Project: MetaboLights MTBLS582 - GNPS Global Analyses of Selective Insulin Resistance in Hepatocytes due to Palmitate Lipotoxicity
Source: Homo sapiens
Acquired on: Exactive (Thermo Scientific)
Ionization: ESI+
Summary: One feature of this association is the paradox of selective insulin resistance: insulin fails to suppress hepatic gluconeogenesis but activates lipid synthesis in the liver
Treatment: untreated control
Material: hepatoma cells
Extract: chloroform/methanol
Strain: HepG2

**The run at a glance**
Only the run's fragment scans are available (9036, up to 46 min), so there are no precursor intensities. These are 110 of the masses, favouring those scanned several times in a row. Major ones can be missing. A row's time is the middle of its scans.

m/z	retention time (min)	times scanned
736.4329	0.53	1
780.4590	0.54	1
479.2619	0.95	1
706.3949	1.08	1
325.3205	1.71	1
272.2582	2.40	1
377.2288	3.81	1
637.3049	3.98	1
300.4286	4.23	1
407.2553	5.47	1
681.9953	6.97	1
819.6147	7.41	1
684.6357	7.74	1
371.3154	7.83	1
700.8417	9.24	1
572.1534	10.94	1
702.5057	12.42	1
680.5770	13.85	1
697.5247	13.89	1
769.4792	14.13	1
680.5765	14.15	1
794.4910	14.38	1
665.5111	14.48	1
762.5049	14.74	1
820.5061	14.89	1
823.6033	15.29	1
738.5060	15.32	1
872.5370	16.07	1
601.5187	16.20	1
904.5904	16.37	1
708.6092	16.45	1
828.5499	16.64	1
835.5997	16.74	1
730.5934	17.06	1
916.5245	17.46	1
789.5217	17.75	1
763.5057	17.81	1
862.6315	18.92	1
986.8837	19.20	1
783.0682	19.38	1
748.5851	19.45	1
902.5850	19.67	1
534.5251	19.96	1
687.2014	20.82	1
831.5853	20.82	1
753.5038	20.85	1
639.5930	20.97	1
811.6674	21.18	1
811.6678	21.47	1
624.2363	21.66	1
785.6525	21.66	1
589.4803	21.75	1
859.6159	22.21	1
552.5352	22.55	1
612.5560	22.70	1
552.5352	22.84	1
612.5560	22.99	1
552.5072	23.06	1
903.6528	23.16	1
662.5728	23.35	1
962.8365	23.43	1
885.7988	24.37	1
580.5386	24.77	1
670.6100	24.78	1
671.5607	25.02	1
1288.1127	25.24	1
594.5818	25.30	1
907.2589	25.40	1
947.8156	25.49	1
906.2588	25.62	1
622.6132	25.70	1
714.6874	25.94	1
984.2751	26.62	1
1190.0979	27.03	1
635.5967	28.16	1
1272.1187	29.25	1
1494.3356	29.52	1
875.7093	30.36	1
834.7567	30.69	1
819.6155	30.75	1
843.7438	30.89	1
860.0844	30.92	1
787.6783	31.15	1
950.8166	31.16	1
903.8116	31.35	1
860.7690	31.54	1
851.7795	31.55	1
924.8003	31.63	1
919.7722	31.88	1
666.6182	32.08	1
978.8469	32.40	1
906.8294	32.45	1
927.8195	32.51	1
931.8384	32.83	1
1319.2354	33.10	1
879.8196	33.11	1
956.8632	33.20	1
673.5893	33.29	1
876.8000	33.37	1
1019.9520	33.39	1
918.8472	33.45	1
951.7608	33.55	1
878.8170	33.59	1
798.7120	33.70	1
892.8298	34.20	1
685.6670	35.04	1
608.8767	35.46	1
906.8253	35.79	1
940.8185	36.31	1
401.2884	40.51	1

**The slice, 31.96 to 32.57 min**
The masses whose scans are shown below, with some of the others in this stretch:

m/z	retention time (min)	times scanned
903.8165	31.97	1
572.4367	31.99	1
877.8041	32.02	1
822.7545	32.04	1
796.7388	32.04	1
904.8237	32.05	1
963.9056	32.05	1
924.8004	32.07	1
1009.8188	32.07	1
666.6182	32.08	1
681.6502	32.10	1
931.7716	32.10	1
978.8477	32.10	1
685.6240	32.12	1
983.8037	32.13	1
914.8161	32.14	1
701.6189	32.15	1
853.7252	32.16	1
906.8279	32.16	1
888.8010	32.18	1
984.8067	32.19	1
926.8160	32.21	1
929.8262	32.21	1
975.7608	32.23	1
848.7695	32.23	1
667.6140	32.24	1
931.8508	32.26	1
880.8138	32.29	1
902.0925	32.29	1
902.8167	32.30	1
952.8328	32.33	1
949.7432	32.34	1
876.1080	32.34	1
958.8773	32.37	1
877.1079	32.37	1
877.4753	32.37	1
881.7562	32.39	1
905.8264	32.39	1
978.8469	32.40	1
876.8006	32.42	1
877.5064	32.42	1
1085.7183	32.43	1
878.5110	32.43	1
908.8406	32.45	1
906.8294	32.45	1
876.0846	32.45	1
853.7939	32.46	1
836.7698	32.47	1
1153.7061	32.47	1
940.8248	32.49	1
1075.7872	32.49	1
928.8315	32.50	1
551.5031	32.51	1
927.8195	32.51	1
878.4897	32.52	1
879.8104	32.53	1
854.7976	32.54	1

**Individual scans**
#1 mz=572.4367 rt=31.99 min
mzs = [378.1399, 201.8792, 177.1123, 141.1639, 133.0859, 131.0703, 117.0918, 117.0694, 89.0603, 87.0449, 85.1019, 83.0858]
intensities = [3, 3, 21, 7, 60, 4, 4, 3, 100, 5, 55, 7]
Peaks explained: 133.0859 C6H13O3+, 89.0603 C4H9O2+. Tentatively CCCCCCCCCCOCCOCCOCCOCCOCCOCCOCCOCCOCCO or a related isomer (C28H58O10, [M+NH4]+). Estimated probability 0.52. Class: Organooxygen compounds.
Chance of each structure for C28H58O10 [M+NH4]+:
  CCCCCCCCCCOCCOCCOCCOCCOCCOCCOCCOCCOCCO, p=0.32
  CC(C)CCCCCCCOCCOCCOCCOCCOCCOCCOCCOCCOCCO, p=0.04
  not listed, p=0.64

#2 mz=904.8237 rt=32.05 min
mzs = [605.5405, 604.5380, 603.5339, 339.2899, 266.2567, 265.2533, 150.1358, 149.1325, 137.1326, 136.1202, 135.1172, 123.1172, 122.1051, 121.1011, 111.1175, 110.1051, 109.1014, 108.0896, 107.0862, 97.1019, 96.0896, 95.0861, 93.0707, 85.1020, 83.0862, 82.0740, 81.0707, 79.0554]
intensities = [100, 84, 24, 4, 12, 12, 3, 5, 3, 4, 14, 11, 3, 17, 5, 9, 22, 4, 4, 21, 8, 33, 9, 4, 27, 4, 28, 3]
Best ion formula, uncertain: C57H108NO6+. What was isolated is the M+2 isotope of that ion. Estimated probability 0.71.

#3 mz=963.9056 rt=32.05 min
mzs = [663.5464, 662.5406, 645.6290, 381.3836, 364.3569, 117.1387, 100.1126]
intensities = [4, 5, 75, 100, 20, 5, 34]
Fragments with one fitting formula: 117.1387 C6H17N2+, 100.1126 C6H14N+.

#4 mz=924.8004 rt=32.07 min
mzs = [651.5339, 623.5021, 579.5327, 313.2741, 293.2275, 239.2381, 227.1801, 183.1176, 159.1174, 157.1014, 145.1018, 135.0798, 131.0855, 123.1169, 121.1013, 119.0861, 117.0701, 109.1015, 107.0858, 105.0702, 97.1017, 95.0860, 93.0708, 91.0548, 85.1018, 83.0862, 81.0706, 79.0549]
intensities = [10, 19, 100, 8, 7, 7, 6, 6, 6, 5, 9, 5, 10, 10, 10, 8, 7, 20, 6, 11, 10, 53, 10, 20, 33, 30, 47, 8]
Peaks explained: 95.0860 C7H11+, 85.1018 C6H13+, 83.0862 C6H11+, 81.0706 C6H9+. Ion formula C59H106NO6+; adduct and structure open. Estimated probability 1.00. Class: Glycerolipids.

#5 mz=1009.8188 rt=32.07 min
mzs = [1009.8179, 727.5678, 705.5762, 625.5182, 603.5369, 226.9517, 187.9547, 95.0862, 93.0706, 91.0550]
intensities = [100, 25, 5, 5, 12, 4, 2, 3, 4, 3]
Peaks explained: 625.5182 C39H70NaO4+, 603.5369 C39H71O4+, 95.0862 C7H11+, 93.0706 C7H9+. Likely formula C65H110O6 ([M+Na]+, ion C65H110NaO6+). Estimated probability 0.72.

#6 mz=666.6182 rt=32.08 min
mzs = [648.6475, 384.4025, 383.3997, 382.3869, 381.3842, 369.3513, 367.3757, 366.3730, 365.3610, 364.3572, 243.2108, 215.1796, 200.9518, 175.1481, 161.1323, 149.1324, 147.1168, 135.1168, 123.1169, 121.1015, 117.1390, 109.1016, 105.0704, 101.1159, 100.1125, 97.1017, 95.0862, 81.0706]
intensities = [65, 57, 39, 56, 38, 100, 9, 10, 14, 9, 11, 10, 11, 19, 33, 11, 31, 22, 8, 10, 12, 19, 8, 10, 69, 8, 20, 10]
Fragment formulas: 161.1323 C12H17+, 147.1168 C11H15+, 135.1168 C10H15+. Best ion formula, uncertain: C45H80NO2+.

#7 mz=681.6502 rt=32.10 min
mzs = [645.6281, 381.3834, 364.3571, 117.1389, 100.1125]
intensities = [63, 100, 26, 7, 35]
Fragments with one fitting formula: 117.1389 C6H17N2+, 100.1125 C6H14N+.

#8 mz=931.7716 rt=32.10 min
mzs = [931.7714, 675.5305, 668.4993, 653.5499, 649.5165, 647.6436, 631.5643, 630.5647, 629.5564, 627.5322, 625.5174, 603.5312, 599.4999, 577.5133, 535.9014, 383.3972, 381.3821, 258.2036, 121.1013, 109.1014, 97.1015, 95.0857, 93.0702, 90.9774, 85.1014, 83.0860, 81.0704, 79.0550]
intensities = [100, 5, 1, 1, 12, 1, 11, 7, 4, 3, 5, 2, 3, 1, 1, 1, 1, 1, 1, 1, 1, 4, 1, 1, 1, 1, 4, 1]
Ion formula C59H104NaO6+; adduct and structure open. This ion alone may not settle the call.

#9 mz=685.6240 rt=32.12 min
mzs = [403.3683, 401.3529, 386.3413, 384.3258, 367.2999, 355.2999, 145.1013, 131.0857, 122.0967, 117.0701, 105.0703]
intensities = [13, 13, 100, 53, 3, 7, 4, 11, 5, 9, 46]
Fragments: 401.3529 C26H45N2O+, 131.0857 C10H11+, 117.0701 C9H9+, 105.0703 C8H9+. Best ion formula, uncertain: C44H81N2O3+.

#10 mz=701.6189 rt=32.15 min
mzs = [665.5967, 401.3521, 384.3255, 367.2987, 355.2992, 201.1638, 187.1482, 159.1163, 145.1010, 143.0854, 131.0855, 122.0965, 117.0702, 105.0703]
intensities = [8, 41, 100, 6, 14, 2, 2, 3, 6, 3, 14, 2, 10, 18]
Assigned ions: 131.0855 C10H11+, 105.0703 C8H9+. Best ion formula, uncertain: C44H81N2O4+. Estimated probability 0.67. Class: Fatty Acyls.
Chance of each structure for C44H80N2O4 [M+H]+:
  CCCCCCC(O)CCCCCCCCCCC(=O)NCc1cccc(CNC(=O)CCCCCCCCCCC(O)CCCCCC)c1, p=0.42
  not listed, p=0.58

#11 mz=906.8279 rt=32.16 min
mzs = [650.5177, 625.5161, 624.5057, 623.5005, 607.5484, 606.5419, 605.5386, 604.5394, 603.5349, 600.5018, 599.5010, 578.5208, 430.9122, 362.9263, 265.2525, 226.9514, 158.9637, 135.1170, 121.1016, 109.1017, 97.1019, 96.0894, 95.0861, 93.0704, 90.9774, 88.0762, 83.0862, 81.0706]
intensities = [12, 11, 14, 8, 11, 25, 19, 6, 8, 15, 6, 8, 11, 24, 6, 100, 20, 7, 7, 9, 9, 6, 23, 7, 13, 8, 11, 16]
Fragments with one fitting formula: 109.1017 C8H13+, 97.1019 C7H13+, 95.0861 C7H11+, 83.0862 C6H11+, 81.0706 C6H9+.

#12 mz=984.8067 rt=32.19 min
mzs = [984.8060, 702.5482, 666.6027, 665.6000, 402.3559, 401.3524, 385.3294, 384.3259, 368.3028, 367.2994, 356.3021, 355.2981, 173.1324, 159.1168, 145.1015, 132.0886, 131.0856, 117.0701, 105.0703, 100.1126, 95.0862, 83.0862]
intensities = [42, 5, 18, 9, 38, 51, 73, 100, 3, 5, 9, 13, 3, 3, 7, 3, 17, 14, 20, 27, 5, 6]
Fragments with one fitting formula: 145.1015 C11H13+, 131.0856 C10H11+, 117.0701 C9H9+, 105.0703 C8H9+, 100.1126 C6H14N+.

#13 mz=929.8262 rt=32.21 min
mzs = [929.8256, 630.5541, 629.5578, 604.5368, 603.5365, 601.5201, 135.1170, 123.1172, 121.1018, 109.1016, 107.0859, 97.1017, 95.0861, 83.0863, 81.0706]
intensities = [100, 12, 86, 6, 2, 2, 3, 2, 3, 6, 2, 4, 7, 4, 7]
Fragments with one fitting formula: 109.1016 C8H13+, 95.0861 C7H11+, 81.0706 C6H9+.

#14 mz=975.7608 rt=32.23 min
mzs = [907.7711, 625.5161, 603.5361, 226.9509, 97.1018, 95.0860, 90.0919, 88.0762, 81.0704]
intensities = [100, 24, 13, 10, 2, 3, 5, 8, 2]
Fragments with one fitting formula: 90.0919 C4H12NO+, 88.0762 C4H10NO+.

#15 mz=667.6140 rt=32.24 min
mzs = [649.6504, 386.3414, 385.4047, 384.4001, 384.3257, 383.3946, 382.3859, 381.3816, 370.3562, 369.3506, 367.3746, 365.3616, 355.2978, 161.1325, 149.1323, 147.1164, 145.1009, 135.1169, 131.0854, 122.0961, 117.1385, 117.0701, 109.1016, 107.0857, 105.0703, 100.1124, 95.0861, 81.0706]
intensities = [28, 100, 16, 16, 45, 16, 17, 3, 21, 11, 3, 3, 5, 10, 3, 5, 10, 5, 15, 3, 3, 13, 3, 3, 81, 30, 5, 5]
Fragments with one fitting formula: 117.0701 C9H9+, 105.0703 C8H9+, 100.1124 C6H14N+.

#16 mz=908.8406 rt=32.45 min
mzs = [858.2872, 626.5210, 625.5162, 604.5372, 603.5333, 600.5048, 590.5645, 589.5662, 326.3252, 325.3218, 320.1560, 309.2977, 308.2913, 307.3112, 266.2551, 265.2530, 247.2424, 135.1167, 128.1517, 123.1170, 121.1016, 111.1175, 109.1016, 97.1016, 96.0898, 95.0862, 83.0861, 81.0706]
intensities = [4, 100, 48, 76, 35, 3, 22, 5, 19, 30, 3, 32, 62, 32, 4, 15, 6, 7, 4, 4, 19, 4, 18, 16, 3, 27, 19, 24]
Fragments with one fitting formula: 121.1016 C9H13+, 109.1016 C8H13+, 95.0862 C7H11+, 83.0861 C6H11+, 81.0706 C6H9+.

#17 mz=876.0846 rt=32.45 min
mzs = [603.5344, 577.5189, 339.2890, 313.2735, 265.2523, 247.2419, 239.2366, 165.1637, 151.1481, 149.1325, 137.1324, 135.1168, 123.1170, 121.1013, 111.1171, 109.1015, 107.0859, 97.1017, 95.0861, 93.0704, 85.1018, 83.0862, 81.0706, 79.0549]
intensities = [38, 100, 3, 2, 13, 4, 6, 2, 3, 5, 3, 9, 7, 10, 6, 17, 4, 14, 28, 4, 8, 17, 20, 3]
Fragments with one fitting formula: 109.1015 C8H13+, 97.1017 C7H13+, 95.0861 C7H11+, 83.0862 C6H11+, 81.0706 C6H9+.

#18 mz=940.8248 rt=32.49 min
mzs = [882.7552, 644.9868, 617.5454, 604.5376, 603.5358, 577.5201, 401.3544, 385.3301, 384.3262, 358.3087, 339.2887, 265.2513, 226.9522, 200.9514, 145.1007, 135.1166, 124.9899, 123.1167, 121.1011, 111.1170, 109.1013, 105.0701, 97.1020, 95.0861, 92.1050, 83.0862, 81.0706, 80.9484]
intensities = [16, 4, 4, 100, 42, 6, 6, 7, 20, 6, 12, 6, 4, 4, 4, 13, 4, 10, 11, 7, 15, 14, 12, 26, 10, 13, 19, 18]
Fragments with one fitting formula: 109.1013 C8H13+, 105.0701 C8H9+, 95.0861 C7H11+, 83.0862 C6H11+, 81.0706 C6H9+.

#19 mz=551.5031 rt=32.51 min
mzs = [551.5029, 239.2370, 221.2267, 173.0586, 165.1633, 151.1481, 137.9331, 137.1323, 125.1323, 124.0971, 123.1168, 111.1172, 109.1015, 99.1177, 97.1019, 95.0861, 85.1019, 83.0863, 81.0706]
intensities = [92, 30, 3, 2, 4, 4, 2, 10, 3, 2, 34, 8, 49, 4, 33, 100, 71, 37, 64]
Best ion formula, uncertain: C35H67O4+. Estimated probability 0.70. Class: Glycerolipids.

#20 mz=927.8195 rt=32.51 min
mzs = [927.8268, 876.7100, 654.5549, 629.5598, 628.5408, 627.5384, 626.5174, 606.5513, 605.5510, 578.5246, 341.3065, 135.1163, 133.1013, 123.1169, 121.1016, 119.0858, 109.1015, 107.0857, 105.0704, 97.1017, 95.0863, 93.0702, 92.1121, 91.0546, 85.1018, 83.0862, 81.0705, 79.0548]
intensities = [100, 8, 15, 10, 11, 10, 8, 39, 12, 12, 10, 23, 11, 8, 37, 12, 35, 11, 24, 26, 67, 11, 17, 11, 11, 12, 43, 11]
Best ion formula, uncertain: C59H108NO6+.

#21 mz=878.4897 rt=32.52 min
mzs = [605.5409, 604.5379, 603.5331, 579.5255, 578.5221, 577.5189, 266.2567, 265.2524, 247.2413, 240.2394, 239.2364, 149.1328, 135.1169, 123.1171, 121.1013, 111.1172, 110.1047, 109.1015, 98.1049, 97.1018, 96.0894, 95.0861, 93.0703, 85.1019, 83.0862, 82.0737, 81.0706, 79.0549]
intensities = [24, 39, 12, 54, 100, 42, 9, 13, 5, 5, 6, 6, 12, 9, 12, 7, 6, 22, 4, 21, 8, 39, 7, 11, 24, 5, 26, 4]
Fragments with one fitting formula: 109.1015 C8H13+, 97.1018 C7H13+, 95.0861 C7H11+, 83.0862 C6H11+, 81.0706 C6H9+.

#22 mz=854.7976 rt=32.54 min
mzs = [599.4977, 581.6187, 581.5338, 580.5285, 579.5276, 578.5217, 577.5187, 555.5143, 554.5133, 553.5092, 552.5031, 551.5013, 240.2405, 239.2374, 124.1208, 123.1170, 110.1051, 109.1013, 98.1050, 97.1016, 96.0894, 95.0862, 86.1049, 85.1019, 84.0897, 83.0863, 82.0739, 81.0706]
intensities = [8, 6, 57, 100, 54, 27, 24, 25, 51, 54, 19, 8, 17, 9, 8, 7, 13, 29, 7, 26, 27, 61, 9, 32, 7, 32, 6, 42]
Fragments with one fitting formula: 109.1013 C8H13+, 95.0862 C7H11+, 85.1019 C6H13+, 83.0863 C6H11+, 81.0706 C6H9+.

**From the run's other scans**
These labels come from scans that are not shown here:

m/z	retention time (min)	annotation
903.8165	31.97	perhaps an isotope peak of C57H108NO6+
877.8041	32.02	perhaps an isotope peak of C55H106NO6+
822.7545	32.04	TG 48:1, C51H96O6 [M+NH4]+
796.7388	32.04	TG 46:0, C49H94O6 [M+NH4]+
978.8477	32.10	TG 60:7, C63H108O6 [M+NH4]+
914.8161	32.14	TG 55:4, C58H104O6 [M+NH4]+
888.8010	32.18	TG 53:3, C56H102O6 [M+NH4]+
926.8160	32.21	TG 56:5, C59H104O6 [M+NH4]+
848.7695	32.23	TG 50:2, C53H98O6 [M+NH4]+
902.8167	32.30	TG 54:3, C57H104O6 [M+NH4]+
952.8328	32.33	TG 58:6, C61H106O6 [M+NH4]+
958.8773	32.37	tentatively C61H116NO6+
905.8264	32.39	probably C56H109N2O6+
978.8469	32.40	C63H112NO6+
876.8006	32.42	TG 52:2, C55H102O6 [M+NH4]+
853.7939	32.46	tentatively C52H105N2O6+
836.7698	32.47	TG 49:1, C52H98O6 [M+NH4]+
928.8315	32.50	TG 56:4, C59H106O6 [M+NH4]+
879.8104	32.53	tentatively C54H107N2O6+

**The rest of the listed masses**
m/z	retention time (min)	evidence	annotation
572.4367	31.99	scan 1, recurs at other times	tentatively CCCCCCCCCCOCCOCCOCCOCCOCCOCCOCCOCCOCCO or an isomer, C28H58O10 [M+NH4]+, usually a lab contaminant (perhaps background, or a peak's tail)
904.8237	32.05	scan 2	perhaps an isotope peak of C57H108NO6+
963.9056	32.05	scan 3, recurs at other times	not assigned (perhaps background, or a peak's tail)
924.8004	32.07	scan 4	C59H106NO6+
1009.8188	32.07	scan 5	probably C65H110O6 [M+Na]+
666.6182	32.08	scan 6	tentatively C45H80NO2+
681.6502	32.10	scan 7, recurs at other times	not assigned (perhaps background, or a peak's tail)
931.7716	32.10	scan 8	probably C59H104NaO6+
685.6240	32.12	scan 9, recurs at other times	tentatively C44H81N2O3+ (perhaps background, or a peak's tail)
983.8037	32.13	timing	probably [M+Na]+ of the molecule that gives 978.8477 (TG 60:7)
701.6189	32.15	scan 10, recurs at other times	tentatively C44H81N2O4+ (perhaps background, or a peak's tail)
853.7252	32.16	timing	probably [M+Na]+ of the molecule that gives 848.7695 (TG 50:2)
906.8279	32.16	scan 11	not assigned
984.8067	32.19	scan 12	not assigned
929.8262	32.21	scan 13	not assigned
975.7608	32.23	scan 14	not assigned
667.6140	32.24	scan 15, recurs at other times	not assigned (perhaps background, or a peak's tail)
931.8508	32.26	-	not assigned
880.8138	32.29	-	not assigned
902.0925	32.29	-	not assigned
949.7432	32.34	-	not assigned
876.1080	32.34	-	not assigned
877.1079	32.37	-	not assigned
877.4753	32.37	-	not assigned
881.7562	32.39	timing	probably [M+Na]+ of the molecule that gives 876.8006 (TG 52:2)
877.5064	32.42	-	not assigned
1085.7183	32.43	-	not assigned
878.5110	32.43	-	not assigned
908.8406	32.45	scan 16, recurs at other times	not assigned (perhaps background, or a peak's tail)
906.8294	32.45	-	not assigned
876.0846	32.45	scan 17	not assigned
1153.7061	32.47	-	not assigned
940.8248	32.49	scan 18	not assigned
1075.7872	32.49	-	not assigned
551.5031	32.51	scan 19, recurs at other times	tentatively C35H67O4+ (perhaps background, or a peak's tail)
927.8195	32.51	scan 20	perhaps an isotope peak of C59H108NO6+
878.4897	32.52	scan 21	not assigned
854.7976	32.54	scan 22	not assigned

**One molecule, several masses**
- At 32.10 min, 2 masses probably come from one molecule, TG 60:7 (C63H108O6): 978.8477 [M+NH4]+ and 983.8037 [M+Na]+.
- At 32.23 min, 2 masses probably come from one molecule, TG 50:2 (C53H98O6): 848.7695 [M+NH4]+ and 853.7252 [M+Na]+.
- At 32.42 min, 2 masses probably come from one molecule, TG 52:2 (C55H102O6): 876.8006 [M+NH4]+ and 881.7562 [M+Na]+.